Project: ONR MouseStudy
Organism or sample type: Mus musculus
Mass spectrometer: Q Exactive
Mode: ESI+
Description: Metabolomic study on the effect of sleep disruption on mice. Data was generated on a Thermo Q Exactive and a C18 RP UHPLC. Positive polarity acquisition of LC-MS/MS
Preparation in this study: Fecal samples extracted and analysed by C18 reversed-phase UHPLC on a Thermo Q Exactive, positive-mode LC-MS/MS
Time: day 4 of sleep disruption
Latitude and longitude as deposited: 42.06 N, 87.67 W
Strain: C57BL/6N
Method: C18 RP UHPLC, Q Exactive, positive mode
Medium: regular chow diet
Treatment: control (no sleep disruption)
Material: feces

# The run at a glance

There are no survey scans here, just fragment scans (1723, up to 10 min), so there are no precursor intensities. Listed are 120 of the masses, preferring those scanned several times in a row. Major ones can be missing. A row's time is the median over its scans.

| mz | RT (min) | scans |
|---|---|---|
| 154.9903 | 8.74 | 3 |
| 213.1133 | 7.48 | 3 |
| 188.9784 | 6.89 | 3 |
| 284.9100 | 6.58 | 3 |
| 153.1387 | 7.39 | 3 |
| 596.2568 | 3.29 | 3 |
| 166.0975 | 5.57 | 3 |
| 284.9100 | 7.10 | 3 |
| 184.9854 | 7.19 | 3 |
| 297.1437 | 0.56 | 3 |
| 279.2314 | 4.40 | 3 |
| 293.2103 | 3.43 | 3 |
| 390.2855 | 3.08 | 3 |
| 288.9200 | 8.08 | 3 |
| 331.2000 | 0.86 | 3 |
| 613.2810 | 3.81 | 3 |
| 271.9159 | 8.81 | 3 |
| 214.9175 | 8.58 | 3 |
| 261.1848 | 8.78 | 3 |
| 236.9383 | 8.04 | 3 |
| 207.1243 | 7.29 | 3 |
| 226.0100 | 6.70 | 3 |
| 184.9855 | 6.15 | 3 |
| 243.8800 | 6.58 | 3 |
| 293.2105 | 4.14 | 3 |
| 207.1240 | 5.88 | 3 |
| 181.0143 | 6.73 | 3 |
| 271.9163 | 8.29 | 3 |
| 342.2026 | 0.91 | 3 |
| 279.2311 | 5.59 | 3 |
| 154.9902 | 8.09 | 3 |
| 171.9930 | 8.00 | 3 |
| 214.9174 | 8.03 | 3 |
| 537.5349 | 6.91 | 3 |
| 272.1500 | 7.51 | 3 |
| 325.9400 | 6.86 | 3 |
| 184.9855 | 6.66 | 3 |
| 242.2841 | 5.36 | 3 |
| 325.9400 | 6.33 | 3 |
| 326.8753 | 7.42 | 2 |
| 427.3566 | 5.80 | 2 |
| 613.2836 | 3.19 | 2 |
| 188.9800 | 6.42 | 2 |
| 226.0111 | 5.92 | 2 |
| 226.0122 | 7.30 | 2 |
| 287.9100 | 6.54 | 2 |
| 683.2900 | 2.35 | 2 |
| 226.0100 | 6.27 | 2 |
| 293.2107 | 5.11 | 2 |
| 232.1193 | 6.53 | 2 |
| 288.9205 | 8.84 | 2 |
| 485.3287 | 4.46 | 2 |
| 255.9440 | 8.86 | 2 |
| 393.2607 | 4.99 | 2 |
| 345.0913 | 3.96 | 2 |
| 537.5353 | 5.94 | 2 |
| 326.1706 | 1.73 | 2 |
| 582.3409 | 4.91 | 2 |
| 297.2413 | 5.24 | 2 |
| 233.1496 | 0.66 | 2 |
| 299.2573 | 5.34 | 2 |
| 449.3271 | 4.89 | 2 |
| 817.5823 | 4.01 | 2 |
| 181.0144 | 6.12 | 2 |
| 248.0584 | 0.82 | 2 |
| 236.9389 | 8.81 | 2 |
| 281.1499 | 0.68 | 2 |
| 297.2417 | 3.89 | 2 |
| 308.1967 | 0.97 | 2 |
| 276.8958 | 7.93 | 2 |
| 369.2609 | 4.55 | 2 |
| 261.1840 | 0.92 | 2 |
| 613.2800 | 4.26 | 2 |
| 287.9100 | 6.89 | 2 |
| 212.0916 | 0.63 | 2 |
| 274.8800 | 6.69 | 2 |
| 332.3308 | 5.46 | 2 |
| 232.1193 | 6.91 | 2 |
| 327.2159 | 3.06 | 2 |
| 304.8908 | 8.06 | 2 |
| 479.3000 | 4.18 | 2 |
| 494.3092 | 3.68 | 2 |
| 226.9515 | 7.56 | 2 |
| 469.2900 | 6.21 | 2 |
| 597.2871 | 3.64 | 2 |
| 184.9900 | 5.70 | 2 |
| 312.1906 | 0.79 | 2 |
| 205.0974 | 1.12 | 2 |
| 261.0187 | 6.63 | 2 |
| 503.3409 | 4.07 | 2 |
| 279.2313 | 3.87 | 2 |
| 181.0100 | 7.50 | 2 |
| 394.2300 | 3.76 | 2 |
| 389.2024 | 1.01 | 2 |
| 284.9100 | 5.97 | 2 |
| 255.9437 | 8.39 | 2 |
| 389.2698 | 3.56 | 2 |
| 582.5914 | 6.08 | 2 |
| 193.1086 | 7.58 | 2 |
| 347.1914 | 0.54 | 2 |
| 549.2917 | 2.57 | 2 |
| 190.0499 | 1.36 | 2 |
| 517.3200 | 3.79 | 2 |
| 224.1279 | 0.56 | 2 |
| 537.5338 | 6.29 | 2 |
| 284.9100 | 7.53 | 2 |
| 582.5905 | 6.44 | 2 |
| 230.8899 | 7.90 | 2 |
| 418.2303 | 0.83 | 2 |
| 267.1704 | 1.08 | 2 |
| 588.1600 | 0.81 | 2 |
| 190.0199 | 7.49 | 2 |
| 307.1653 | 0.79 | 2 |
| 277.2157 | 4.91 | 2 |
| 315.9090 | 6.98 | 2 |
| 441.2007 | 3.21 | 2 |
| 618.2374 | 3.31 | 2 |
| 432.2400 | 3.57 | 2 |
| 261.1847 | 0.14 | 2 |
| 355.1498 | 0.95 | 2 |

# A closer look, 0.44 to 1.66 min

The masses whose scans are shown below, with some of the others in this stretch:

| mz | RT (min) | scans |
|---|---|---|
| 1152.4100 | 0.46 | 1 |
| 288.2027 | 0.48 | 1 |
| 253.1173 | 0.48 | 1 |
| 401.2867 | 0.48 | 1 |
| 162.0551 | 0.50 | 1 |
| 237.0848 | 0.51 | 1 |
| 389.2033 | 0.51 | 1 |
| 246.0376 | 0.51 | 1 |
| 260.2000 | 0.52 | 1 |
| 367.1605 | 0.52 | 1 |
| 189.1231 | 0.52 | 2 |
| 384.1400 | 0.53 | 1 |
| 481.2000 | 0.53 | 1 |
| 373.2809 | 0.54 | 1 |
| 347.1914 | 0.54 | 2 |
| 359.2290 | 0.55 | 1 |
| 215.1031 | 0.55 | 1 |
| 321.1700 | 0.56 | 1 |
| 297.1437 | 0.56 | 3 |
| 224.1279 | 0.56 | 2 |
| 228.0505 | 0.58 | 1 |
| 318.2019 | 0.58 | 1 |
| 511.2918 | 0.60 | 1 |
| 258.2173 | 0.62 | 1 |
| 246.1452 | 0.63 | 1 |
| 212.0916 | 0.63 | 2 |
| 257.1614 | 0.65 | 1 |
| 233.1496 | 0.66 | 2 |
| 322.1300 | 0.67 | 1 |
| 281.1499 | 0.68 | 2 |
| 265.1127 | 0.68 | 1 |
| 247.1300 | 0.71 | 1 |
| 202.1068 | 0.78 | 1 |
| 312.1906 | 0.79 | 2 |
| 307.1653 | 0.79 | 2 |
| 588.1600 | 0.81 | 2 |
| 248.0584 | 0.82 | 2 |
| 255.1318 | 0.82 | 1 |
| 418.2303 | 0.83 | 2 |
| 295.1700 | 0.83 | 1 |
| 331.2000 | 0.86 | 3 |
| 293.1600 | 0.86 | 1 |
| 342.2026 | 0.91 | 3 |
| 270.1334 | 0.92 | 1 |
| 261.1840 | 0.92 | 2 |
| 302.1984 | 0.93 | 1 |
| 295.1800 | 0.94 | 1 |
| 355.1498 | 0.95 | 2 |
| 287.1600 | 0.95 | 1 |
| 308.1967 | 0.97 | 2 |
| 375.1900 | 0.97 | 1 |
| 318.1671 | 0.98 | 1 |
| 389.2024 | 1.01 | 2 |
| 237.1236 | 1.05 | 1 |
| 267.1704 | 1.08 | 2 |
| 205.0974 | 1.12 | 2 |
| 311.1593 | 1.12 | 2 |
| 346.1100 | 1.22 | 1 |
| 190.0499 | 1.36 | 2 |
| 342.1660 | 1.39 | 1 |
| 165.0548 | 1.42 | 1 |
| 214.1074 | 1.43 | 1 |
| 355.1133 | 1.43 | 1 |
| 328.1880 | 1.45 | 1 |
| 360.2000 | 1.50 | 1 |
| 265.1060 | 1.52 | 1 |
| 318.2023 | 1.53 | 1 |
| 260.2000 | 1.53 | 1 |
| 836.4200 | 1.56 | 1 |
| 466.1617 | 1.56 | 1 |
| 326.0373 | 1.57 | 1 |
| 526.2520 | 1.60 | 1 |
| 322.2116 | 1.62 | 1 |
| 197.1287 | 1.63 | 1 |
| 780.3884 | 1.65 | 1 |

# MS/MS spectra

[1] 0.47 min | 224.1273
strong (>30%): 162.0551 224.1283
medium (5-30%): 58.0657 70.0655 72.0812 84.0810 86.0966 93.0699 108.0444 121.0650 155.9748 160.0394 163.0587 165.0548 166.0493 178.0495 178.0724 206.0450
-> Tentative composition C12H18NO3+.
Fragment ions: 58.0657 C3H8N+; 70.0655 C4H8N+; 72.0812 C4H10N+; 84.0810 C5H10N+; 86.0966 C5H12N+; 93.0699 C7H9+; 108.0444 C6H6NO+; 121.0650 C8H9O+; 162.0551 C9H8NO2+; 165.0548 C9H9O3+ (C3H9N lost); 166.0493 C8H8NO3+ (C4H10 lost); 224.1283 C12H18NO3+ precursor

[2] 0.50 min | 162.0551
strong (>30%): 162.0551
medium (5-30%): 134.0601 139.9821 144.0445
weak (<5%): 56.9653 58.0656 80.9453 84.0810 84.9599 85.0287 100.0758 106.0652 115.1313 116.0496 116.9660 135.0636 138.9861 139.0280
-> Likely formula C9H7NO2 ([M+H]+, ion C9H8NO2+).
Fragment ions: 85.0287 C4H5O2+ (C5H3N lost); 106.0652 C7H8N+ (C2O2 lost); 116.0496 C8H6N+ (CH2O2 lost); 134.0601 C8H8NO+ (CO lost); 144.0445 C9H6NO+ (H2O lost); 162.0551 C9H8NO2+ precursor
Candidates for C9H7NO2 [M+H]+, with the chance of each: 2,4-Quinolinediol, Oc1cc(O)c2ccccc2n1, p=0.13; 2,3-dihydroisoquinoline-1,4-dione, O=C1CNC(=O)c2ccccc21, p=0.04; quinoline-2,6-diol, Oc1ccc2nc(O)ccc2c1, p=0.03; 1,2-dihydroisoquinoline-3,4-dione, O=C1NCc2ccccc2C1=O, p=0.03; not listed, p=0.77

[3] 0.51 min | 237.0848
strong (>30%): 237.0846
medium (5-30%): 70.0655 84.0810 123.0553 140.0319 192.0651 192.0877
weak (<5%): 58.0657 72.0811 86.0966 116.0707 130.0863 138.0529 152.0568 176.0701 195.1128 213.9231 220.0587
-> Tentative composition C9H14N2NaO4+.
Fragment ions: 58.0657 C3H8N+; 70.0655 C4H8N+; 72.0811 C4H10N+; 84.0810 C5H10N+; 86.0966 C5H12N+; 116.0707 C5H10NO2+; 123.0553 C6H7N2O+; 130.0863 C6H12NO2+; 138.0529 C5H9NNaO2+ (C4H5NO2 lost); 140.0319 C4H7NNaO3+ (C5H7NO lost); 220.0587 C9H11NNaO4+ (NH3 lost); 237.0846 C9H14N2NaO4+ precursor

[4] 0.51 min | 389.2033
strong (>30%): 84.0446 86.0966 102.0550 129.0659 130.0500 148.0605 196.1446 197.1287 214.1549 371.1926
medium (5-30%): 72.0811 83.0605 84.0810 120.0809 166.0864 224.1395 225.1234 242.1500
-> Tentatively Gln-Leu-Glu, CC(C)CC(NC(=O)C(N)CCC(N)=O)C(=O)NC(CCC(=O)O)C(=O)O or a related isomer (C16H28N4O7, [M+H]+).
Fragment ions: 72.0811 C4H10N+; 83.0605 C4H7N2+; 84.0446 C4H6NO+; 84.0810 C5H10N+; 86.0966 C5H12N+; 102.0550 C4H8NO2+; 120.0809 C8H10N+; 129.0659 C5H9N2O2+; 130.0500 C5H8NO3+; 148.0605 C5H10NO4+; 166.0864 C9H12NO2+; 196.1446 C10H18N3O+; 197.1287 C10H17N2O2+; 214.1549 C10H20N3O2+; 224.1395 C11H18N3O2+; 225.1234 C11H17N2O3+; 242.1500 C11H20N3O3+; 371.1926 C16H27N4O6+ (H2O lost)
Candidates for C16H28N4O7 [M+H]+, with the chance of each: Gln-Leu-Glu, CC(C)CC(NC(=O)C(N)CCC(N)=O)C(=O)NC(CCC(=O)O)C(=O)O, p=0.41; Gln-Ile-Glu, CCC(C)C(NC(=O)C(N)CCC(N)=O)C(=O)NC(CCC(=O)O)C(=O)O, p=0.04; not listed, p=0.55

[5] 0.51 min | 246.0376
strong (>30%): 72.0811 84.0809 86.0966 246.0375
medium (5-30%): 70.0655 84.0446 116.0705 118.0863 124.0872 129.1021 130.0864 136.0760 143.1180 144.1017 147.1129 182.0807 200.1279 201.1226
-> Ion formula C10H9NNaO5+; adduct and structure open. This ion alone may not settle the call. Some main peaks are unassigned, so the spectrum may be mixed.

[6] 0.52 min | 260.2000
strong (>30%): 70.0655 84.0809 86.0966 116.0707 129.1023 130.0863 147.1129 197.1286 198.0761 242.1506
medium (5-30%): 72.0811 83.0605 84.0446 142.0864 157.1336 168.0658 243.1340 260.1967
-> Small ions: 86.0966 C5H12N+, 84.0809 C5H10N+, 84.0446 C4H6NO+, 72.0811 C4H10N+, 70.0655 C4H8N+. Often a marker: 86.0966 (leucine or isoleucine immonium), 84.0809 (lysine or pipecolate immonium), 84.0446 (glutamate or glutamine fragment); isomers are possible. No confident formula. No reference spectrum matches.

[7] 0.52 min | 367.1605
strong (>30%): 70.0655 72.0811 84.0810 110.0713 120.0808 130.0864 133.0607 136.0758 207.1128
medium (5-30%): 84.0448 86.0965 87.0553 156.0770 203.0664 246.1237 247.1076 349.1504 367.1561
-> Likely formula C16H22N4O6 ([M+H]+, ion C16H23N4O6+). Likely class: Polypeptides.
Fragment ions: 70.0655 C4H8N+; 72.0811 C4H10N+; 84.0448 C4H6NO+; 84.0810 C5H10N+; 86.0965 C5H12N+; 87.0553 C3H7N2O+; 110.0713 C5H8N3+; 120.0808 C8H10N+; 130.0864 C6H12NO2+; 133.0607 C4H9N2O3+; 136.0758 C8H10NO+; 156.0770 C6H10N3O2+; 203.0664 C7H11N2O5+; 207.1128 C11H15N2O2+; 246.1237 C13H16N3O2+; 247.1076 C13H15N2O3+; 349.1504 C16H21N4O5+ (H2O lost)
Candidates for C16H22N4O6 [M+H]+, with the chance of each: Phe-Ser-Asn, NC(=O)CC(NC(=O)C(CO)NC(=O)C(N)Cc1ccccc1)C(=O)O, p=0.06; Ser-Phe-Asn, NC(=O)CC(NC(=O)C(Cc1ccccc1)NC(=O)C(N)CO)C(=O)O, p=0.04; Asn-Phe-Ser, NC(=O)CC(N)C(=O)NC(Cc1ccccc1)C(=O)NC(CO)C(=O)O, p=0.03; not listed, p=0.87

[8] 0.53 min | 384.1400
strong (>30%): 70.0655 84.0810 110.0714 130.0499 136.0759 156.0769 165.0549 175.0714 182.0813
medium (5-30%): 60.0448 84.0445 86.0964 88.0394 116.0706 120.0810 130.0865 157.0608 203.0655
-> Tentatively Asp-Ser-Tyr, NC(CC(=O)O)C(=O)NC(CO)C(=O)NC(Cc1ccc(O)cc1)C(=O)O or a related isomer (C16H21N3O8, [M+H]+). Likely class: Polypeptides.
Fragment ions: 60.0448 C2H6NO+; 70.0655 C4H8N+; 84.0445 C4H6NO+; 84.0810 C5H10N+; 86.0964 C5H12N+; 88.0394 C3H6NO2+; 110.0714 C5H8N3+; 116.0706 C5H10NO2+; 120.0810 C8H10N+; 130.0499 C5H8NO3+; 130.0865 C6H12NO2+; 136.0759 C8H10NO+; 156.0769 C6H10N3O2+; 157.0608 C6H9N2O3+; 165.0549 C9H9O3+; 175.0714 C6H11N2O4+; 182.0813 C9H12NO3+; 203.0655 C7H11N2O5+

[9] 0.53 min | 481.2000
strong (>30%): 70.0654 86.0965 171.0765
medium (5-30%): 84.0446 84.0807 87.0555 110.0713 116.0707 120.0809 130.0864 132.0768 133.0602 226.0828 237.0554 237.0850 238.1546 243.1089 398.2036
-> Small ions: 120.0809 C8H10N+, 116.0707 C5H10NO2+, 87.0555 C3H7N2O+, 86.0965 C5H12N+, 84.0807 C5H10N+, 84.0446 C4H6NO+, 70.0654 C4H8N+. Often a marker: 120.0809 (phenylalanine immonium), 86.0965 (leucine or isoleucine immonium), 84.0807 (lysine or pipecolate immonium); isomers are possible. No confident formula. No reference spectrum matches.

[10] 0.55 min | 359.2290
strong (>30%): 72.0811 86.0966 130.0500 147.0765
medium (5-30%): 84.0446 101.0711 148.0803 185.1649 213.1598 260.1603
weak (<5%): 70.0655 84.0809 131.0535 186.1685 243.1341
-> Likely formula C16H30N4O5 ([M+H]+, ion C16H31N4O5+). Likely class: Polypeptides.
Fragment ions: 72.0811 C4H10N+; 84.0446 C4H6NO+; 86.0966 C5H12N+; 101.0711 C4H9N2O+; 130.0500 C5H8NO3+; 147.0765 C5H11N2O3+; 185.1649 C10H21N2O+; 213.1598 C11H21N2O2+; 260.1603 C11H22N3O4+ (C5H9NO lost)
Candidates for C16H30N4O5 [M+H]+, with the chance of each: Val-Leu-Gln, CC(C)CC(NC(=O)C(N)C(C)C)C(=O)NC(CCC(N)=O)C(=O)O, p=0.21; Val-Ile-Gln, CCC(C)C(NC(=O)C(N)C(C)C)C(=O)NC(CCC(N)=O)C(=O)O, p=0.12; not listed, p=0.67

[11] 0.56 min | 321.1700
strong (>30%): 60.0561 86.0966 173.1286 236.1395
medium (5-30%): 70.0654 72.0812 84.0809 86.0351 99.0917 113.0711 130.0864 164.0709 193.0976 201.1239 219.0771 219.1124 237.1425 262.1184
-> Small ions: 113.0711 C5H9N2O+, 99.0917 C5H11N2+, 86.0966 C5H12N+, 84.0809 C5H10N+, 72.0812 C4H10N+, 70.0654 C4H8N+. Often a marker: 86.0966 (leucine or isoleucine immonium), 70.0654 (proline immonium); isomers are possible. No confident formula. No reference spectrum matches.

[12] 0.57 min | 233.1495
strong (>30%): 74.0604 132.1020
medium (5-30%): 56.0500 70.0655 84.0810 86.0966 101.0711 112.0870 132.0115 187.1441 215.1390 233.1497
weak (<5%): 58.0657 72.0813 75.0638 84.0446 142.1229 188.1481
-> Likely formula C10H20N2O4 ([M+H]+, ion C10H21N2O4+). Likely class: Carboxylic acids and derivatives.
Fragment ions: 56.0500 C3H6N+; 58.0657 C3H8N+; 70.0655 C4H8N+; 72.0813 C4H10N+; 74.0604 C3H8NO+; 84.0810 C5H10N+; 86.0966 C5H12N+; 101.0711 C4H9N2O+; 132.1020 C6H14NO2+; 187.1441 C9H19N2O2+ (CH2O2 lost); 215.1390 C10H19N2O3+ (H2O lost); 233.1497 C10H21N2O4+ precursor

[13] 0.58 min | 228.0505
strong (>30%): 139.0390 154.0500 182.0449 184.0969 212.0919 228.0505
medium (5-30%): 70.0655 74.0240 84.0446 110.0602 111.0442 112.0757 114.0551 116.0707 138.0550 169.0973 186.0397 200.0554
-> Likely formula C9H9NO6 ([M+H]+, ion C9H10NO6+).
Fragment ions: 74.0240 C2H4NO2+; 84.0446 C4H6NO+; 110.0602 C6H8NO+; 111.0442 C6H7O2+; 112.0757 C6H10NO+; 114.0551 C5H8NO2+; 138.0550 C7H8NO2+ (C2H2O4 lost); 139.0390 C7H7O3+ (C2H3NO3 lost); 154.0500 C7H8NO3+ (C2H2O3 lost); 182.0449 C8H8NO4+ (CH2O2 lost); 186.0397 C7H8NO5+ (C2H2O lost); 200.0554 C8H10NO5+ (CO lost); 228.0505 C9H10NO6+ precursor

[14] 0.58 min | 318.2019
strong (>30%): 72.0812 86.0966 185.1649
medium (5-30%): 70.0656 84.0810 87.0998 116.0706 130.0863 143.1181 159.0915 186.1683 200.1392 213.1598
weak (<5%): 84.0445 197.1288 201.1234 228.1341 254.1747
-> Likely formula C14H27N3O5 ([M+H]+, ion C14H28N3O5+). Likely class: Polypeptides. This scan alone may not settle the call.
Fragment ions: 70.0656 C4H8N+; 72.0812 C4H10N+; 84.0445 C4H6NO+; 84.0810 C5H10N+; 86.0966 C5H12N+; 116.0706 C5H10NO2+; 130.0863 C6H12NO2+; 143.1181 C7H15N2O+; 159.0915 C10H11N2+; 185.1649 C10H21N2O+; 197.1288 C10H17N2O2+; 200.1392 C9H18N3O2+; 201.1234 C9H17N2O3+; 213.1598 C11H21N2O2+; 228.1341 C10H18N3O3+ (C4H10O2 lost)
Candidates for C14H27N3O5 [M+H]+, with the chance of each: Val-Ile-Ser, CCC(C)C(NC(=O)C(N)C(C)C)C(=O)NC(CO)C(=O)O, p=0.11; Val-Leu-Ser, CC(C)CC(NC(=O)C(N)C(C)C)C(=O)NC(CO)C(=O)O, p=0.05; Ile-Val-Ser, CCC(C)C(N)C(=O)NC(C(=O)NC(CO)C(=O)O)C(C)C, p=0.05; Leu-Val-Ser, CC(C)CC(N)C(=O)NC(C(=O)NC(CO)C(=O)O)C(C)C, p=0.03; not listed, p=0.76

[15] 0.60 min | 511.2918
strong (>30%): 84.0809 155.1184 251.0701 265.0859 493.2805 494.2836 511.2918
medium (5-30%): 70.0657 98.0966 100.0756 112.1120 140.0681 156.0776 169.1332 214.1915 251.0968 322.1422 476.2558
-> Likely formula C28H38N4O5 ([M+H]+, ion C28H39N4O5+).
Fragment ions: 70.0657 C4H8N+; 84.0809 C5H10N+; 98.0966 C6H12N+; 100.0756 C5H10NO+; 112.1120 C7H14N+; 155.1184 C8H15N2O+; 156.0776 C6H10N3O2+; 169.1332 C9H17N2O+; 214.1915 C11H24N3O+; 251.0701 C16H11O3+; 265.0859 C17H13O3+; 476.2558 C28H34N3O4+ (H2O + NH3 lost); 493.2805 C28H37N4O4+ (H2O lost); 511.2918 C28H39N4O5+ precursor

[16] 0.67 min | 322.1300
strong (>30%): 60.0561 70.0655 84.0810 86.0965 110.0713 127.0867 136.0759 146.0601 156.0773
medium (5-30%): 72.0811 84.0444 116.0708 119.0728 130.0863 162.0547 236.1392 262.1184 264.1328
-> Small ions: 116.0708 C5H10NO2+, 86.0965 C5H12N+, 84.0810 C5H10N+, 84.0444 C4H6NO+, 72.0811 C4H10N+, 70.0655 C4H8N+. Often a marker: 86.0965 (leucine or isoleucine immonium), 84.0810 (lysine or pipecolate immonium), 70.0655 (proline immonium); isomers are possible. No confident formula. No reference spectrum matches.

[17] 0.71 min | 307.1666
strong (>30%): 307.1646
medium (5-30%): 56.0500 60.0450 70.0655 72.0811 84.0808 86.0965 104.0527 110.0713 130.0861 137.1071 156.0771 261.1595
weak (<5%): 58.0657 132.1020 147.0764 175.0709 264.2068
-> Tentative composition C16H23N2O4+.
Fragment ions: 56.0500 C3H6N+; 58.0657 C3H8N+; 60.0450 C2H6NO+; 70.0655 C4H8N+; 72.0811 C4H10N+; 84.0808 C5H10N+; 86.0965 C5H12N+; 130.0861 C6H12NO2+; 132.1020 C6H14NO2+; 137.1071 C8H13N2+; 147.0764 C5H11N2O3+; 175.0709 C6H11N2O4+; 261.1595 C15H21N2O2+ (CH2O2 lost); 307.1646 C16H23N2O4+ precursor

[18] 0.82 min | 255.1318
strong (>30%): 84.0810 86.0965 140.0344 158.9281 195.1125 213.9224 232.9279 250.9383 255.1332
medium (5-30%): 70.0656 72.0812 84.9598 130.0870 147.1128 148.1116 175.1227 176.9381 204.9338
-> Tentative composition C10H20N2NaO4+. The call may need more than this one scan.

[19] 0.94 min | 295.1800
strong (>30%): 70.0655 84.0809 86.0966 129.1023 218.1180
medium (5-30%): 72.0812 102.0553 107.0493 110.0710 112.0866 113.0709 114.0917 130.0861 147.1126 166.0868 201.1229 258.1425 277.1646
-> Small ions: 147.1126 C6H15N2O2+, 113.0709 C5H9N2O+, 102.0553 C4H8NO2+, 86.0966 C5H12N+, 84.0809 C5H10N+, 72.0812 C4H10N+, 70.0655 C4H8N+. Often a marker: 86.0966 (leucine or isoleucine immonium), 84.0809 (lysine or pipecolate immonium), 70.0655 (proline immonium); isomers are possible. Ranked ion formulas (unconfirmed): C19H23N2O+, score 0.40; C11H27N4O3S+, score 0.09. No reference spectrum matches.

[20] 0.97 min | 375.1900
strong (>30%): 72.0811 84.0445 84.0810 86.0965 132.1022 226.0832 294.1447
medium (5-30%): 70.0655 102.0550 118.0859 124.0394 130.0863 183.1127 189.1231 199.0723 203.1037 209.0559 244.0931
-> Tentatively Glu-Asn-Ile, CCC(C)C(NC(=O)C(CC(N)=O)NC(=O)C(N)CCC(=O)O)C(=O)O or a related isomer (C15H26N4O7, [M+H]+).
Fragment ions: 70.0655 C4H8N+; 72.0811 C4H10N+; 84.0445 C4H6NO+; 84.0810 C5H10N+; 86.0965 C5H12N+; 102.0550 C4H8NO2+; 118.0859 C5H12NO2+; 124.0394 C6H6NO2+; 130.0863 C6H12NO2+; 132.1022 C6H14NO2+; 183.1127 C9H15N2O2+; 189.1231 C8H17N2O3+; 199.0723 C8H11N2O4+; 203.1037 C8H15N2O4+; 226.0832 C9H12N3O4+; 244.0931 C9H14N3O5+; 294.1447 C14H20N3O4+

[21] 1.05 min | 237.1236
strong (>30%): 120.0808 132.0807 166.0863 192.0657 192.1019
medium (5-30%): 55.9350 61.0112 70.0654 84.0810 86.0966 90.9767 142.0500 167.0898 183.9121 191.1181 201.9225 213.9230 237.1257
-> Likely formula C12H16N2O3 ([M+H]+, ion C12H17N2O3+). Likely class: Carboxylic acids and derivatives. This scan alone may not settle the call.
Fragment ions: 70.0654 C4H8N+; 84.0810 C5H10N+; 86.0966 C5H12N+; 120.0808 C8H10N+; 132.0807 C9H10N+; 142.0500 C6H8NO3+ (C6H9N lost); 166.0863 C9H12NO2+ (C3H5NO lost); 191.1181 C11H15N2O+ (CH2O2 lost); 192.0657 C10H10NO3+ (C2H7N lost); 192.1019 C11H14NO2+ (CH3NO lost); 237.1257 C12H17N2O3+ precursor

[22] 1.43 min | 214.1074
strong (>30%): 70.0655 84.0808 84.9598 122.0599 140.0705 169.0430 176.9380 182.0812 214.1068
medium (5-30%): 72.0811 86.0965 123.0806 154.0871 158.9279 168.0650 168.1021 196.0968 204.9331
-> Likely formula C10H15NO4 ([M+H]+, ion C10H16NO4+).
Fragment ions: 70.0655 C4H8N+; 72.0811 C4H10N+; 84.0808 C5H10N+; 86.0965 C5H12N+; 122.0599 C7H8NO+ (C3H8O3 lost); 123.0806 C8H11O+ (C2H5NO3 lost); 140.0705 C7H10NO2+ (C3H6O2 lost); 154.0871 C8H12NO2+ (C2H4O2 lost); 168.0650 C8H10NO3+ (C2H6O lost); 168.1021 C9H14NO2+ (CH2O2 lost); 182.0812 C9H12NO3+ (CH4O lost); 196.0968 C10H14NO3+ (H2O lost); 214.1068 C10H16NO4+ precursor

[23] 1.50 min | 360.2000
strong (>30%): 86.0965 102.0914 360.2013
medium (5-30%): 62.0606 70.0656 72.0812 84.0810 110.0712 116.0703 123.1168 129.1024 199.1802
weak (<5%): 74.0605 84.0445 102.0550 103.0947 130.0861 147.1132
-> Likely formula C17H29NO7 ([M+H]+, ion C17H30NO7+). This scan alone may not settle the call.
Fragment ions: 62.0606 C2H8NO+; 70.0656 C4H8N+; 72.0812 C4H10N+; 84.0810 C5H10N+; 86.0965 C5H12N+; 102.0914 C5H12NO+; 116.0703 C5H10NO2+; 123.1168 C9H15+; 360.2013 C17H30NO7+ precursor
Candidates for C17H29NO7 [M+H]+, with the chance of each: CC1(C)CC(OC(=O)CC(CC(=O)O)C(=O)O)CC(C)(C)N1CCO (in silico), p=0.11; not listed, p=0.89

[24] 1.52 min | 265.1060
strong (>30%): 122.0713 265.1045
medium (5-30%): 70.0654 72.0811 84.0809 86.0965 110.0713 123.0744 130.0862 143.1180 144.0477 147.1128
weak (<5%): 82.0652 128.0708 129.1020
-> Small ions: 86.0965 C5H12N+, 84.0809 C5H10N+, 72.0811 C4H10N+, 70.0654 C4H8N+. Often a marker: 86.0965 (leucine or isoleucine immonium), 84.0809 (lysine or pipecolate immonium), 70.0654 (proline immonium); isomers are possible. No confident formula. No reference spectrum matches.

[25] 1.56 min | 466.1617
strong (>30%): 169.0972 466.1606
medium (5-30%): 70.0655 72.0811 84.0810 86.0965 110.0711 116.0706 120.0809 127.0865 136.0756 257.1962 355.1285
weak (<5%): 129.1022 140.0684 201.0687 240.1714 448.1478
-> Small ions: 120.0809 C8H10N+, 116.0706 C5H10NO2+, 86.0965 C5H12N+, 84.0810 C5H10N+, 72.0811 C4H10N+, 70.0655 C4H8N+. Often a marker: 120.0809 (phenylalanine immonium), 86.0965 (leucine or isoleucine immonium), 84.0810 (lysine or pipecolate immonium); isomers are possible. Ranked ion formulas (unconfirmed): C24H24N3O7+, score 0.32. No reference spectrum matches.

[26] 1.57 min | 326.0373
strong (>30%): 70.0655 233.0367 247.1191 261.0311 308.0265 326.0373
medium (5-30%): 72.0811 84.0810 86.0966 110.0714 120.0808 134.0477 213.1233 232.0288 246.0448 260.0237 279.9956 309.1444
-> Ion formula C11H12N5O3S2+; adduct and structure open. Likely class: Pteridines and derivatives.
Fragment ions: 70.0655 C4H8N+; 110.0714 C5H8N3+; 120.0808 C8H10N+; 134.0477 C7H6N2O+•; 232.0288 C9H6N5OS+ (C2H6O2S lost); 246.0448 C10H8N5OS+ (CH4O2S lost); 260.0237 C10H6N5O2S+; 261.0311 C10H7N5O2S+•; 279.9956 C9H6N5O2S2+ (C2H6O lost); 308.0265 C11H10N5O2S2+ (H2O lost); 326.0373 C11H12N5O3S2+ precursor

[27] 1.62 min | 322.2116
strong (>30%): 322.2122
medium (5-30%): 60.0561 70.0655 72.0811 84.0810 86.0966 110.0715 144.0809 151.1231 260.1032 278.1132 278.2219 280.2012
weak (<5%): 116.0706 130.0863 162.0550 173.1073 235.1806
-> Likely formula C17H27N3O3 ([M+H]+, ion C17H28N3O3+).
Fragment ions: 70.0655 C4H8N+; 72.0811 C4H10N+; 84.0810 C5H10N+; 86.0966 C5H12N+; 110.0715 C5H8N3+; 116.0706 C5H10NO2+; 130.0863 C6H12NO2+; 144.0809 C10H10N+; 151.1231 C9H15N2+; 162.0550 C9H8NO2+; 173.1073 C11H13N2+; 235.1806 C14H23N2O+ (C3H5NO2 lost); 278.2219 C16H28N3O+ (CO2 lost); 280.2012 C15H26N3O2+ (C2H2O lost); 322.2122 C17H28N3O3+ precursor

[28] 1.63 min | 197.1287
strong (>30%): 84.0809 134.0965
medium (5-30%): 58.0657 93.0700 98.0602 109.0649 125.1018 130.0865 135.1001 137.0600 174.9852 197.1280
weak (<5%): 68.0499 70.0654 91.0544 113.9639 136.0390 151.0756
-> Tentatively alpha-Amino-1H-pyrrole-1-hexanoic acid, NC(CCCCn1cccc1)C(=O)O (C10H16N2O2, [M+H]+). Likely class: Carboxylic acids and derivatives.
Fragment ions: 58.0657 C3H8N+; 70.0654 C4H8N+; 84.0809 C5H10N+; 93.0700 C7H9+; 98.0602 C5H8NO+ (C5H9NO lost); 109.0649 C7H9O+ (C3H8N2O lost); 130.0865 C6H12NO2+ (C4H5N lost); 134.0965 C9H12N+ (CH5NO2 lost); 137.0600 C8H9O2+ (C2H8N2 lost); 197.1280 C10H17N2O2+ precursor
Candidates for C10H16N2O2 [M+H]+, with the chance of each: alpha-Amino-1H-pyrrole-1-hexanoic acid, NC(CCCCn1cccc1)C(=O)O, p=0.60; Amyclenomycin, NC1C=CC(CCC(N)C(=O)O)C=C1, p=0.06; not listed, p=0.34

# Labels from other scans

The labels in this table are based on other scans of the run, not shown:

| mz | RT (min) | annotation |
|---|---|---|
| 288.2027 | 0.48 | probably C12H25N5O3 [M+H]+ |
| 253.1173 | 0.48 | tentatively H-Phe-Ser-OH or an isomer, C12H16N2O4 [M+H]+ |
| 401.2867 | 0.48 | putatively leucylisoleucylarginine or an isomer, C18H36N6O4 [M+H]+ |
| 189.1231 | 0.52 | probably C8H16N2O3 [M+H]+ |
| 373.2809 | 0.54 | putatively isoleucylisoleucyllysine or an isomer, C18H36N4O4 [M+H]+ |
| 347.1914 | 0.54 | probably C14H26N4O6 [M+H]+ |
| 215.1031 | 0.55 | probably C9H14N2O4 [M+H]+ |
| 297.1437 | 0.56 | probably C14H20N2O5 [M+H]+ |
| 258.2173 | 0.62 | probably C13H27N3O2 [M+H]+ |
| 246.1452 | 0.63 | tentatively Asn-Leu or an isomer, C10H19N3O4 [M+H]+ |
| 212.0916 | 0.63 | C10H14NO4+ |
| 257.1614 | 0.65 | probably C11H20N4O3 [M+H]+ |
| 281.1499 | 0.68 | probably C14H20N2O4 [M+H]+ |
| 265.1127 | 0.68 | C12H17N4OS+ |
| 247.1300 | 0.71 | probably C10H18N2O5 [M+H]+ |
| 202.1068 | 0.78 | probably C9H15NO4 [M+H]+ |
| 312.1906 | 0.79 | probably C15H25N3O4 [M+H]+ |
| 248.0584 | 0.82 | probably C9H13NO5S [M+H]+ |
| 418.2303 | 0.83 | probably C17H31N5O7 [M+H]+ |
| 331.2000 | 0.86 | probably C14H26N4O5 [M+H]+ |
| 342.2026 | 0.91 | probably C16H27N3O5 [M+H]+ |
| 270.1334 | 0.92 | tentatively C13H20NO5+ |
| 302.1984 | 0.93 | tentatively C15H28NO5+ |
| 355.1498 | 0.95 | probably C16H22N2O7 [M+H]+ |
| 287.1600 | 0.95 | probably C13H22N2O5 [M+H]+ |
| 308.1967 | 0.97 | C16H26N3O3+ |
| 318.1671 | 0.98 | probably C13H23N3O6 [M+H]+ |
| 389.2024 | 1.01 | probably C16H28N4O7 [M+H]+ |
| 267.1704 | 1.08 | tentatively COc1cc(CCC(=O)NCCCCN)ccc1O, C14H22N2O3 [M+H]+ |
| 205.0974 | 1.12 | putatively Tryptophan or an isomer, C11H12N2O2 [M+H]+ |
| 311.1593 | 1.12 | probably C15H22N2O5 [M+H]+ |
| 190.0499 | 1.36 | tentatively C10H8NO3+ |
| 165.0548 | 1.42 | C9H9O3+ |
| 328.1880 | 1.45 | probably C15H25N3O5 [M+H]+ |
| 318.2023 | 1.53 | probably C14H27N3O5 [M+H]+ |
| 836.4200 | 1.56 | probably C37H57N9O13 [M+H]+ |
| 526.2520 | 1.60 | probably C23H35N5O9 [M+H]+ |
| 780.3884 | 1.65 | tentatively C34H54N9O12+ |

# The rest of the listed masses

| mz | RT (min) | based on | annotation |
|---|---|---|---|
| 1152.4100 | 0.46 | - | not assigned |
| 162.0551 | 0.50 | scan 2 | probably C9H7NO2 [M+H]+ |
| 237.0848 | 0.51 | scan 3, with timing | probably [M+Na]+ of the molecule that gives 215.1031 (C9H14N2O4) |
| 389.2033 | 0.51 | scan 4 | tentatively Gln-Leu-Glu or an isomer, C16H28N4O7 [M+H]+ |
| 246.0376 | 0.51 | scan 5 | probably C10H9NNaO5+ (the spectrum may be mixed) |
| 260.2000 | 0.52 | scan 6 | not assigned |
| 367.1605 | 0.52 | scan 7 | probably C16H22N4O6 [M+H]+ |
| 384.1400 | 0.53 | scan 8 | tentatively Asp-Ser-Tyr or an isomer, C16H21N3O8 [M+H]+ |
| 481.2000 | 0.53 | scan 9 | not assigned |
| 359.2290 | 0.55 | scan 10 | probably C16H30N4O5 [M+H]+ |
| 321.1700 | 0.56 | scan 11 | not assigned |
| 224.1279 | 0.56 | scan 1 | tentatively C12H18NO3+ |
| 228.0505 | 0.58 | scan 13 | probably C9H9NO6 [M+H]+ |
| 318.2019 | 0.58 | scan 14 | probably C14H27N3O5 [M+H]+ |
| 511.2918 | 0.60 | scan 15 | probably C28H38N4O5 [M+H]+ |
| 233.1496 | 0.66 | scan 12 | probably C10H20N2O4 [M+H]+ |
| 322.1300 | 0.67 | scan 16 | not assigned |
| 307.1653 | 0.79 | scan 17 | tentatively C16H23N2O4+ |
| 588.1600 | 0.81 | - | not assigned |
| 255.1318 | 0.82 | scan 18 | tentatively C10H20N2NaO4+ |
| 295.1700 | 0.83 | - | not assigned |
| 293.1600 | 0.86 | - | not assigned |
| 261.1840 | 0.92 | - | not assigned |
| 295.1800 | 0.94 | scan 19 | not assigned |
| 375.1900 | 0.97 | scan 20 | tentatively Glu-Asn-Ile or an isomer, C15H26N4O7 [M+H]+ |
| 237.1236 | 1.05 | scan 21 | probably C12H16N2O3 [M+H]+ |
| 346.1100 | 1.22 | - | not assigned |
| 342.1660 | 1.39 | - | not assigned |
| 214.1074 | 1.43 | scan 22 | probably C10H15NO4 [M+H]+ |
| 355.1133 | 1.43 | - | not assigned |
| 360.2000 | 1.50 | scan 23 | probably C17H29NO7 [M+H]+ |
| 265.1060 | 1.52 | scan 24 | not assigned |
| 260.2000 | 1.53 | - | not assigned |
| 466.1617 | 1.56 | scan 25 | not assigned |
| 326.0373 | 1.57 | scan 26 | C11H12N5O3S2+ |
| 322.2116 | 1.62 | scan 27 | probably C17H27N3O3 [M+H]+ |
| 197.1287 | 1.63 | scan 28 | tentatively alpha-Amino-1H-pyrrole-1-hexanoic acid, C10H16N2O2 [M+H]+ |

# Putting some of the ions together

- At 0.55 min, 2 masses probably come from one molecule, C9H14N2O4: 215.1031 [M+H]+ and 237.0848 [M+Na]+.